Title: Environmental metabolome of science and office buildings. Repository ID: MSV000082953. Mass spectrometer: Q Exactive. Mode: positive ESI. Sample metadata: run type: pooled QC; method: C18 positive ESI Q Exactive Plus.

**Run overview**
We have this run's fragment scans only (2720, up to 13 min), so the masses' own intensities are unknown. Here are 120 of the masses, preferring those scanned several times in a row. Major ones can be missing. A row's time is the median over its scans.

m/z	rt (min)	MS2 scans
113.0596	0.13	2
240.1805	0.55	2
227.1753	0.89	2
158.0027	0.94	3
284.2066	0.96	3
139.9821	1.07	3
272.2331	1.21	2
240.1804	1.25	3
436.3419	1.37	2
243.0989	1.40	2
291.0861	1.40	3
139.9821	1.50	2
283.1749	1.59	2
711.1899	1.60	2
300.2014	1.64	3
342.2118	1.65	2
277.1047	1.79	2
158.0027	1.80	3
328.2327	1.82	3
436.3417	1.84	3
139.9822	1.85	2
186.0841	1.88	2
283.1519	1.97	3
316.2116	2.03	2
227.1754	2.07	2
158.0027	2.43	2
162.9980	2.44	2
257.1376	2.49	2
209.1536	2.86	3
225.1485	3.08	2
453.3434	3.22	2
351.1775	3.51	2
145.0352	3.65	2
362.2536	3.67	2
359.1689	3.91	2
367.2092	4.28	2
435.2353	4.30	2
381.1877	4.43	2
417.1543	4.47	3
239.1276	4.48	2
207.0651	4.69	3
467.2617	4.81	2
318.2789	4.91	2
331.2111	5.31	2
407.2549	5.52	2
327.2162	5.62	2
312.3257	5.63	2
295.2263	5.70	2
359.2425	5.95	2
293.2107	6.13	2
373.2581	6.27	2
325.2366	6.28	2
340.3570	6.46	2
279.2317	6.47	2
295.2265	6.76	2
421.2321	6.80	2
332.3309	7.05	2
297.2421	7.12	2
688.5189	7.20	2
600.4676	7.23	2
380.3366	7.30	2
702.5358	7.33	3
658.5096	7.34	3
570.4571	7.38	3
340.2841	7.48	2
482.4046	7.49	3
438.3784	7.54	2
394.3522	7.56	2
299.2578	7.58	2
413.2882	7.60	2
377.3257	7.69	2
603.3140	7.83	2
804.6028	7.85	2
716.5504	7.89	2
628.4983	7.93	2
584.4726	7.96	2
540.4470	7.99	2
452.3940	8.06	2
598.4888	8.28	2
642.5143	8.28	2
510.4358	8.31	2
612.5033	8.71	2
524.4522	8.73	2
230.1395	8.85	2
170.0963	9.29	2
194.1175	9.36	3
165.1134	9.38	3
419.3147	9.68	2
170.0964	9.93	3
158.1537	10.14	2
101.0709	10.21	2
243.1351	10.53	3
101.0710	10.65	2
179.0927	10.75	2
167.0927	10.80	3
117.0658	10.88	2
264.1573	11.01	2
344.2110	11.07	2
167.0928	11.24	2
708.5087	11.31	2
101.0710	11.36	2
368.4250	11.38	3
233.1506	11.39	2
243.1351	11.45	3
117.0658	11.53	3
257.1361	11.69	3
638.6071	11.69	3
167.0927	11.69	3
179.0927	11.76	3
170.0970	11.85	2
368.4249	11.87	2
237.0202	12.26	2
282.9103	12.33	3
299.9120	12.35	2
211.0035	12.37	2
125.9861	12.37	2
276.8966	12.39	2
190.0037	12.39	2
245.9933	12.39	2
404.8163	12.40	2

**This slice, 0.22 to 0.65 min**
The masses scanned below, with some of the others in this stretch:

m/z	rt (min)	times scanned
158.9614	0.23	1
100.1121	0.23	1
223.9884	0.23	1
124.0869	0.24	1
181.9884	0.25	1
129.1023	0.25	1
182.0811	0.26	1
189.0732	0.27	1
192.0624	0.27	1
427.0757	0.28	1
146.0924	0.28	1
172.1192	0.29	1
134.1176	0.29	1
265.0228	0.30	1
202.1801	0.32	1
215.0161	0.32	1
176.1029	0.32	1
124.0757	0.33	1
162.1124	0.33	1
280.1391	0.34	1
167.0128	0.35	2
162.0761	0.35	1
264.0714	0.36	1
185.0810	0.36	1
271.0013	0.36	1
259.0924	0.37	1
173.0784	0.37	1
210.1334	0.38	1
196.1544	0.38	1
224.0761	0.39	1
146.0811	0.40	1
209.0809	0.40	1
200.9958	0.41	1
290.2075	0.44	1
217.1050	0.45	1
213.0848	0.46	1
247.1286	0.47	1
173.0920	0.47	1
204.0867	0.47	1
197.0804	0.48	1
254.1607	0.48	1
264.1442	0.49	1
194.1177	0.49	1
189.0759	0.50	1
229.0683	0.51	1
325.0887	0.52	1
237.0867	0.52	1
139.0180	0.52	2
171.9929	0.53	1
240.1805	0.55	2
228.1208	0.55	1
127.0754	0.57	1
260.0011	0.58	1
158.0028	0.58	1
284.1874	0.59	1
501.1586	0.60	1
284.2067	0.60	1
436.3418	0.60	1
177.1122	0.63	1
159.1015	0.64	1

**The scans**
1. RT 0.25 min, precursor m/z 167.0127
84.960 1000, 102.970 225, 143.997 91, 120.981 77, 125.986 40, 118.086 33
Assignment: Likely inorganic or metal-containing ion.

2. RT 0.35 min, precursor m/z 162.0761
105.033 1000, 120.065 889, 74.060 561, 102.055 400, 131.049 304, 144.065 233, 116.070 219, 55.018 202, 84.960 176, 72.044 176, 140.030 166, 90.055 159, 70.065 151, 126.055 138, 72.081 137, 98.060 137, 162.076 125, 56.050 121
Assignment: Likely formula C6H11NO4 ([M+H]+, ion C6H12NO4+). Likely class: Carboxylic acids and derivatives.
Peak assignments:
162.076 precursor
144.065 C6H10NO3+ (H2O lost)
126.055 C6H8NO2+ (2 H2O lost)
120.065 C4H10NO3+ (C2H2O lost)
116.070 C5H10NO2+ (CH2O2 lost)
102.055 C4H8NO2+ (C2H4O2 lost)
98.060 C5H8NO+ (CH2O2 + H2O lost)
90.055 C3H8NO2+ (C3H4O2 lost)
74.060 C3H8NO+ (C3H4O3 lost)
72.081 C4H10N+ (C2H2O4 lost)
72.044 C3H6NO+ (C3H6O3 lost)
70.065 C4H8N+ (C2H4O4 lost)
56.050 C3H6N+
55.018 C3H3O+

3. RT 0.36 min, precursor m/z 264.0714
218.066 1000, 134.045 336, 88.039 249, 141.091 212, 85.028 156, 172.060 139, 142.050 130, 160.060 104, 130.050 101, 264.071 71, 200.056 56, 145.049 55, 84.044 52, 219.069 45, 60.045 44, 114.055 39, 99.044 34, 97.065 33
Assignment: Tentatively 2-[bis(carboxymethyl)amino]pentanedioic acid, O=C(O)CCC(C(=O)O)N(CC(=O)O)CC(=O)O (C9H13NO8, [M+H]+). Likely class: Carboxylic acids and derivatives.
Peak assignments:
264.071 precursor
218.066 C8H12NO6+ (CH2O2 lost)
200.056 C8H10NO5+ (CH2O2 + H2O lost)
172.060 C7H10NO4+ (C2H4O4 lost)
160.060 C6H10NO4+
145.049 C6H9O4+
142.050 C6H8NO3+
134.045 C4H8NO4+
130.050 C5H8NO3+
88.039 C3H6NO2+
85.028 C4H5O2+
84.044 C4H6NO+
60.045 C2H6NO+
Chance of each structure for C9H13NO8 [M+H]+:
2-[bis(carboxymethyl)amino]pentanedioic acid, O=C(O)CCC(C(=O)O)N(CC(=O)O)CC(=O)O (0.51)
2-[bis(formyloxymethyl)amino]pentanedioic acid, O=COCN(COC=O)C(CCC(=O)O)C(=O)O (0.05)
something else (0.44)

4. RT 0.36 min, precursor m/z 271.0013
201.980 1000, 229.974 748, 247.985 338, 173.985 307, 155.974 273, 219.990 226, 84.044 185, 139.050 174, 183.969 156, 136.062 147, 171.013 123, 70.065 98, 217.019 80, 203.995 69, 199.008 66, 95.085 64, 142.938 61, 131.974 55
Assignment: Fragments with one fitting formula: 70.065 C4H8N+.

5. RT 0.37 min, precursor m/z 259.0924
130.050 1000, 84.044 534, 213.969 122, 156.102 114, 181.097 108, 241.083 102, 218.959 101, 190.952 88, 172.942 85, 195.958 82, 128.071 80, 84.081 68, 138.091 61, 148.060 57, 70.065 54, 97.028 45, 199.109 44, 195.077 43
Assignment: Composition C10H15N2O6+; not identified further.
Peak assignments:
241.083 C10H13N2O5+ (H2O lost)
195.077 C9H11N2O3+ (CH2O2 + H2O lost)
181.097 C9H13N2O2+ (CH2O4 lost)
156.102 C8H14NO2+
148.060 C5H10NO4+
138.091 C8H12NO+
130.050 C5H8NO3+
128.071 C6H10NO2+
97.028 C5H5O2+
84.081 C5H10N+
84.044 C4H6NO+
70.065 C4H8N+

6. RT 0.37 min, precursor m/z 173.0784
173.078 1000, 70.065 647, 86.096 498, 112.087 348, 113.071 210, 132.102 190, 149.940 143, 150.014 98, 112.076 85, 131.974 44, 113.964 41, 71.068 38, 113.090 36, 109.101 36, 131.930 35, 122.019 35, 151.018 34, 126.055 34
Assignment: Fragments with one fitting formula: 126.055 C6H8NO2+, 113.071 C5H9N2O+, 112.087 C5H10N3+, 70.065 C4H8N+. Commonly read as 70.065 (proline immonium), though other structures fit.

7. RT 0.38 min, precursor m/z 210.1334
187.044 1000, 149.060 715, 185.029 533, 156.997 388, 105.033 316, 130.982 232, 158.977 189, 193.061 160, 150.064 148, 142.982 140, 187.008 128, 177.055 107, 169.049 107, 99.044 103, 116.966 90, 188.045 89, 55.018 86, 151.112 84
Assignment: Best ion formula, uncertain: C8H20NO5+. This ion alone may not settle the call. Some main peaks are unassigned, so the spectrum may be mixed.

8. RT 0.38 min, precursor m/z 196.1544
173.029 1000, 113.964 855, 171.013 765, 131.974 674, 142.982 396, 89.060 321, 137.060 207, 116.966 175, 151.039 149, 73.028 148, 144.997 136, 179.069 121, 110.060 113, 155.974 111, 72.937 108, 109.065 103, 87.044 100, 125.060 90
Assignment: Composition C8H22NO4+; not identified further. A better scan would help confirm this. Some main peaks are unassigned, so the spectrum may be mixed.

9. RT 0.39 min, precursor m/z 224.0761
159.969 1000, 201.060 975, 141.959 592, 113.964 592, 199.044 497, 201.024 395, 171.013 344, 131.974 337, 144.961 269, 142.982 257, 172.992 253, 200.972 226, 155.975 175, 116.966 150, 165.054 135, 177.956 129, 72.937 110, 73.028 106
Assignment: Best ion formula, uncertain: C7H14NO7+. This ion alone may not settle the call. Some main peaks are unassigned, so the spectrum may be mixed.

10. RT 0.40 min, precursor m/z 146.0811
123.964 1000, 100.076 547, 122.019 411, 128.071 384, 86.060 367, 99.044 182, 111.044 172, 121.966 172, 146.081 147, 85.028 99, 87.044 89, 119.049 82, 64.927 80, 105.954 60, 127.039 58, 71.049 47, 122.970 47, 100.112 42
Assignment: Likely formula C6H11NO3 ([M+H]+, ion C6H12NO3+).
Peak assignments:
146.081 precursor
128.071 C6H10NO2+ (H2O lost)
111.044 C6H7O2+ (H2O + NH3 lost)
100.076 C5H10NO+ (CH2O2 lost)
99.044 C5H7O2+ (CH5NO lost)
87.044 C4H7O2+ (C2H5NO lost)
86.060 C4H8NO+ (C2H4O2 lost)
85.028 C4H5O2+ (C2H7NO lost)
71.049 C4H7O+ (C2H5NO2 lost)

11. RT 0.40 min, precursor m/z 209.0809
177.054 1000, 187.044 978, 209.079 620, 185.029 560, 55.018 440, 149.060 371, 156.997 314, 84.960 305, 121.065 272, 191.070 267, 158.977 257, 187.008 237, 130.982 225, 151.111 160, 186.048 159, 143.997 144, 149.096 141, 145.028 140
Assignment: Precursor loses H2O to 191.070, CH4O to 177.054, C2H4O2 to 149.060. Fragments with one fitting formula: 149.096 C10H13O+, 121.065 C8H9O+, 55.018 C3H3O+.

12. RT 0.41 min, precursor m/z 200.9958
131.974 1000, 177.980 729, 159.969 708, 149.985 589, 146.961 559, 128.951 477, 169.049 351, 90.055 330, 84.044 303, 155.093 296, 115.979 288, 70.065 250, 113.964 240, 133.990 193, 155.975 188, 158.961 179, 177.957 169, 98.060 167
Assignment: Likely inorganic or metal-containing ion.

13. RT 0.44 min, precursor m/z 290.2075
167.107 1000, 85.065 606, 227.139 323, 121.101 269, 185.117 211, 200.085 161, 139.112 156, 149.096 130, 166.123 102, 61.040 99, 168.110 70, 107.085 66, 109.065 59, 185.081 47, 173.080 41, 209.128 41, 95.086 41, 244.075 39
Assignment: Fragments with one fitting formula: 167.107 C10H15O2+, 166.123 C10H16NO+, 139.112 C9H15O+, 121.101 C9H13+, 109.065 C7H9O+, 107.085 C8H11+, 85.065 C5H9O+. Tentative formulas, best first: C13H28N3O4+ 0.36.

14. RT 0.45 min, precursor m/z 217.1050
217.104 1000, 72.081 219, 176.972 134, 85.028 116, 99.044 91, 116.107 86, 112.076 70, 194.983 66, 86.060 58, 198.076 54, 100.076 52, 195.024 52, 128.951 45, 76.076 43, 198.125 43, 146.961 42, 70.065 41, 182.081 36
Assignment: Fragments with one fitting formula: 112.076 C6H10NO+, 100.076 C5H10NO+, 86.060 C4H8NO+, 76.076 C3H10NO+, 72.081 C4H10N+, 70.065 C4H8N+. Commonly read as 70.065 (proline immonium), though other structures fit.

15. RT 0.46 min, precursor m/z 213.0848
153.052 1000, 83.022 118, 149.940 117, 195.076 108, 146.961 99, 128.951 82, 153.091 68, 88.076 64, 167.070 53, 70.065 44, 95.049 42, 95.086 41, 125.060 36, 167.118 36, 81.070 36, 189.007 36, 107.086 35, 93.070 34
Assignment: Fragments with one fitting formula: 88.076 C4H10NO+.

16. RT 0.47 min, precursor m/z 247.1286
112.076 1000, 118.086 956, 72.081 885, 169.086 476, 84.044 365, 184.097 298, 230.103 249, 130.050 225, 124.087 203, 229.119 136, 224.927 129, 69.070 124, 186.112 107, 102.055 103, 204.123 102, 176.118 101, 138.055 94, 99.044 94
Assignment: Likely formula C10H18N2O5 ([M+H]+, ion C10H19N2O5+). Likely class: Carboxylic acids and derivatives. A better scan would help confirm this.
Peak assignments:
230.103 C10H16NO5+ (NH3 lost)
229.119 C10H17N2O4+ (H2O lost)
204.123 C9H18NO4+ (HNCO lost)
186.112 C9H16NO3+ (CH3NO2 lost)
184.097 C9H14NO3+ (CH5NO2 lost)
169.086 C9H13O3+ (CH6N2O2 lost)
138.055 C7H8NO2+
130.050 C5H8NO3+
118.086 C5H12NO2+
112.076 C6H10NO+
102.055 C4H8NO2+
99.044 C5H7O2+
84.044 C4H6NO+
72.081 C4H10N+
69.070 C5H9+
Chance of each structure for C10H18N2O5 [M+H]+:
gamma-glutamylvaline, CC(C)C(NC(=O)CCC(N)C(=O)O)C(=O)O (0.19)
2-amino-5-[[(1S)-1-carboxybutyl]amino]-5-oxopentanoic acid, CCCC(NC(=O)CCC(N)C(=O)O)C(=O)O (0.11)
H-glu-val-oh, CC(C)C(NC(=O)C(N)CCC(=O)O)C(=O)O (0.05)
something else (0.65)

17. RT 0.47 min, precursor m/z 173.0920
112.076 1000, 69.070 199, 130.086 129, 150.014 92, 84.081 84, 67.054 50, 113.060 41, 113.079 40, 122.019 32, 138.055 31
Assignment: Likely formula C7H12N2O3 ([M+H]+, ion C7H13N2O3+).
Peak assignments:
130.086 C6H12NO2+ (HNCO lost)
113.060 C6H9O2+ (CH4N2O lost)
112.076 C6H10NO+ (CH3NO2 lost)
84.081 C5H10N+ (C2H3NO3 lost)
69.070 C5H9+
67.054 C5H7+

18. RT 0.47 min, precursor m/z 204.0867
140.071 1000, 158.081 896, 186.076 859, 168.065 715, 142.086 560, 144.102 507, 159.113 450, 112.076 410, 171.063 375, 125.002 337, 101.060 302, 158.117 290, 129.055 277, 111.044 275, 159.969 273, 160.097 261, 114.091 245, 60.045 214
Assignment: Composition C8H14NO5+; not identified further. Likely class: Carboxylic acids and derivatives.
Peak assignments:
186.076 C8H12NO4+ (H2O lost)
168.065 C8H10NO3+ (2 H2O lost)
160.097 C7H14NO3+ (CO2 lost)
158.081 C7H12NO3+ (CH2O2 lost)
142.086 C7H12NO2+ (CH2O3 lost)
140.071 C7H10NO2+ (CH2O2 + H2O lost)
129.055 C6H9O3+ (C2H5NO2 lost)
114.091 C6H12NO+ (C2H2O4 lost)
112.076 C6H10NO+ (C2H4O4 lost)
111.044 C6H7O2+ (C2H7NO3 lost)
101.060 C5H9O2+
60.045 C2H6NO+

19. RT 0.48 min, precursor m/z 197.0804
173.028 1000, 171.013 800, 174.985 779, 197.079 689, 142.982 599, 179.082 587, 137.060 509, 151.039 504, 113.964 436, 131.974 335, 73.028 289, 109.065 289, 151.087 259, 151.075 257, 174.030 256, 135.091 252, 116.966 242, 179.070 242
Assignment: Precursor loses H2O to 179.070, CH2O2 to 151.075, C2H6O to 151.039, C2H4O2 to 137.060. Fragments with one fitting formula: 151.087 C8H11N2O+, 137.060 C8H9O2+, 109.065 C7H9O+, 73.028 C3H5O2+.

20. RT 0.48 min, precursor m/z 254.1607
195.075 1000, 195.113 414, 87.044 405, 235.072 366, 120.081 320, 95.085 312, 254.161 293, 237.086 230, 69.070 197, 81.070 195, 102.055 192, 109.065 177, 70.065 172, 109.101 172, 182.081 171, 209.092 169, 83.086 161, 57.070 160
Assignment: Best ion formula, uncertain: C11H20N5O2+. The call may need more than this one scan.
Peak assignments:
254.161 precursor
195.113 C10H15N2O2+ (CH5N3 lost)
120.081 C8H10N+
109.101 C8H13+
109.065 C7H9O+
102.055 C4H8NO2+
95.085 C7H11+
87.044 C4H7O2+
83.086 C6H11+
81.070 C6H9+
70.065 C4H8N+
69.070 C5H9+
57.070 C4H9+
Chance of each structure for C11H19N5O2 [M+H]+:
Verpacamide A, NC(N)=NCCCC1NC(=O)C2CCCN2C1=O (0.30)
something else (0.70)

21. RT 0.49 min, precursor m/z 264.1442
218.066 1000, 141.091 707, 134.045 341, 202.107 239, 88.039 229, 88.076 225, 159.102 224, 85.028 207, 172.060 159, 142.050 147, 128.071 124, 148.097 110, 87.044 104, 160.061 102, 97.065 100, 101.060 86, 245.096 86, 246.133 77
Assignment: Best ion formula, uncertain: C11H22NO6+.
Peak assignments:
246.133 C11H20NO5+ (H2O lost)
202.107 C9H16NO4+ (C2H6O2 lost)
160.061 C6H10NO4+
159.102 C8H15O3+
148.097 C6H14NO3+
142.050 C6H8NO3+
141.091 C8H13O2+
134.045 C4H8NO4+
128.071 C6H10NO2+
101.060 C5H9O2+
97.065 C6H9O+
88.076 C4H10NO+
88.039 C3H6NO2+
87.044 C4H7O2+
85.028 C4H5O2+

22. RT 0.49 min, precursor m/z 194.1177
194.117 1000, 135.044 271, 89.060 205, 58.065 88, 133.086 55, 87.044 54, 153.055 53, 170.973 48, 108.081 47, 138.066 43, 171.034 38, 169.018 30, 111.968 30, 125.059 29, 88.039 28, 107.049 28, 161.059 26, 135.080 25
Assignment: Likely formula C11H15NO2 ([M+H]+, ion C11H16NO2+).
Peak assignments:
194.117 precursor
135.080 C9H11O+ (C2H5NO lost)
135.044 C8H7O2+ (C3H9N lost)
125.059 C7H9O2+ (C4H7N lost)
108.081 C7H10N+ (C4H6O2 lost)
107.049 C7H7O+ (C4H9NO lost)
88.039 C3H6NO2+
87.044 C4H7O2+
58.065 C3H8N+
Chance of each structure for C11H15NO2 [M+H]+:
4-[2-(methylamino)propyl]benzoic acid, CNC(C)Cc1ccc(C(=O)O)cc1 (0.13)
something else (0.87)

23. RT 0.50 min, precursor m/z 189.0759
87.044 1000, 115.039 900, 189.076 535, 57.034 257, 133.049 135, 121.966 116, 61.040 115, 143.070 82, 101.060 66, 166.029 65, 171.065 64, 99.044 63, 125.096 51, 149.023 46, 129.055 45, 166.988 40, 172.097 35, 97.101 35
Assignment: Composition C8H13O5+; not identified further.
Peak assignments:
189.076 precursor
171.065 C8H11O4+ (H2O lost)
143.070 C7H11O3+ (CH2O2 lost)
133.049 C5H9O4+ (C3H4O lost)
129.055 C6H9O3+ (C2H4O2 lost)
115.039 C5H7O3+ (C3H6O2 lost)
101.060 C5H9O2+ (C3H4O3 lost)
99.044 C5H7O2+ (C3H6O3 lost)
87.044 C4H7O2+
57.034 C3H5O+

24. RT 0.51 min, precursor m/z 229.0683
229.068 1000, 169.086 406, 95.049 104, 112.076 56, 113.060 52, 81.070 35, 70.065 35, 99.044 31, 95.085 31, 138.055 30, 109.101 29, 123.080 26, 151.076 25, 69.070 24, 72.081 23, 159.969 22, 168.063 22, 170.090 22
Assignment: Best ion formula, uncertain: C8H14NaO6+. This ion alone may not settle the call.

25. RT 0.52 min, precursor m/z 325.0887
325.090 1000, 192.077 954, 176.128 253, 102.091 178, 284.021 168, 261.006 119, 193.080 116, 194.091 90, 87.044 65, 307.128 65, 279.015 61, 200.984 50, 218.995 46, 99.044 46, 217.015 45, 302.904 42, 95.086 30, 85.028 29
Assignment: Composition C13H18NaO8+; not identified further. This ion alone may not settle the call.

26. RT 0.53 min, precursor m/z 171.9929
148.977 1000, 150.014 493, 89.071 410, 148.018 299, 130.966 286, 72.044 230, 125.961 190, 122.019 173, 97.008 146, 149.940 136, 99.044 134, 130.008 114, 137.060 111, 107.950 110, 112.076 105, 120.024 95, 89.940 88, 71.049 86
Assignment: Likely inorganic or metal-containing ion. A better scan would help confirm this.

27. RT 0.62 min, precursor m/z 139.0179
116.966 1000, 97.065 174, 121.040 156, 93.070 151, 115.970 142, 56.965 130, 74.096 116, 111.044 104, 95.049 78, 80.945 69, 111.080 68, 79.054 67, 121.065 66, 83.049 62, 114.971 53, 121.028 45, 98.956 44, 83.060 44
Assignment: No annotation.

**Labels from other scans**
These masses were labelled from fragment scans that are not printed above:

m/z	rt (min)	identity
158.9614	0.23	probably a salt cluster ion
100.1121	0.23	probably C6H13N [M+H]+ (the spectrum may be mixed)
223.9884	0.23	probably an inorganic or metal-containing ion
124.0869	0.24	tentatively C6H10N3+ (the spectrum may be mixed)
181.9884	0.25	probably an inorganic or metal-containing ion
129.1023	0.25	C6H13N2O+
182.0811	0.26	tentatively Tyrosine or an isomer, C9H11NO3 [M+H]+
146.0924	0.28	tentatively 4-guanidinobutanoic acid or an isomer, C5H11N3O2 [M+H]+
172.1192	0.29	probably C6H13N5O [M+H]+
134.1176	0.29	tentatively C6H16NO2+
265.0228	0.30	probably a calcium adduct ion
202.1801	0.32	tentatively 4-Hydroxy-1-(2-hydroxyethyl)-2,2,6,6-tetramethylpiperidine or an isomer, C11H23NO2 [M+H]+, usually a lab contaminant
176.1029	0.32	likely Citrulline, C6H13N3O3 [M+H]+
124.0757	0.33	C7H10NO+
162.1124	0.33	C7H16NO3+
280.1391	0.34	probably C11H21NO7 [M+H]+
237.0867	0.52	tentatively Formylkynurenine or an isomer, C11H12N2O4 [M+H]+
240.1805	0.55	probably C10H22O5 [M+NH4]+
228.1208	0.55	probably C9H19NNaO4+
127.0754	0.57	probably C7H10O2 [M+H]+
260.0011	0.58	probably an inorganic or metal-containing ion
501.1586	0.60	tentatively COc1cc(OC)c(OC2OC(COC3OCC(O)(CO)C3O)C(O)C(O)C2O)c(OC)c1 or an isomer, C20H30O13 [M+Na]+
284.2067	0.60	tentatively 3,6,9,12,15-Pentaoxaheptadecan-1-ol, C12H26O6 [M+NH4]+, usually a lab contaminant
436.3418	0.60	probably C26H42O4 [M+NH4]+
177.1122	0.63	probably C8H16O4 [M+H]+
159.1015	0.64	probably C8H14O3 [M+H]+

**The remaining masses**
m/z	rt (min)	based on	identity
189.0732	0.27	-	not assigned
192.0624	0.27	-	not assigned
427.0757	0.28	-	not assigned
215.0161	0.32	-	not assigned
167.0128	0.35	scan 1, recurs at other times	probably an inorganic or metal-containing ion (perhaps background, or a peak's tail)
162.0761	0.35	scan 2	probably C6H11NO4 [M+H]+
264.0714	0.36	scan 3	tentatively 2-[bis(carboxymethyl)amino]pentanedioic acid, C9H13NO8 [M+H]+
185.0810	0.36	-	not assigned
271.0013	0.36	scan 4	not assigned
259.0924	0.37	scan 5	C10H15N2O6+
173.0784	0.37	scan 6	not assigned
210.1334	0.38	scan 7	tentatively C8H20NO5+ (the spectrum may be mixed)
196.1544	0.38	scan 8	probably C8H22NO4+ (the spectrum may be mixed)
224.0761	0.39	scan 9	tentatively C7H14NO7+ (the spectrum may be mixed)
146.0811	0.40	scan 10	probably C6H11NO3 [M+H]+
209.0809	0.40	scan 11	not assigned
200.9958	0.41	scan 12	probably an inorganic or metal-containing ion
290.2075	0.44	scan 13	not assigned
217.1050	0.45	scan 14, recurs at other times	not assigned (perhaps background, or a peak's tail)
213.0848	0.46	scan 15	not assigned
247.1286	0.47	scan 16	probably C10H18N2O5 [M+H]+
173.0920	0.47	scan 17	probably C7H12N2O3 [M+H]+
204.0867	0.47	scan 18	C8H14NO5+
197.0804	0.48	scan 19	not assigned
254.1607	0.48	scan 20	tentatively C11H20N5O2+
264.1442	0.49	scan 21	tentatively C11H22NO6+
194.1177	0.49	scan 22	probably C11H15NO2 [M+H]+
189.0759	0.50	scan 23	C8H13O5+
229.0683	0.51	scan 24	tentatively C8H14NaO6+
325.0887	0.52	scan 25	probably C13H18NaO8+
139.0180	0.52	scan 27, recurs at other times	not assigned (perhaps background, or a peak's tail)
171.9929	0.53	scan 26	probably an inorganic or metal-containing ion
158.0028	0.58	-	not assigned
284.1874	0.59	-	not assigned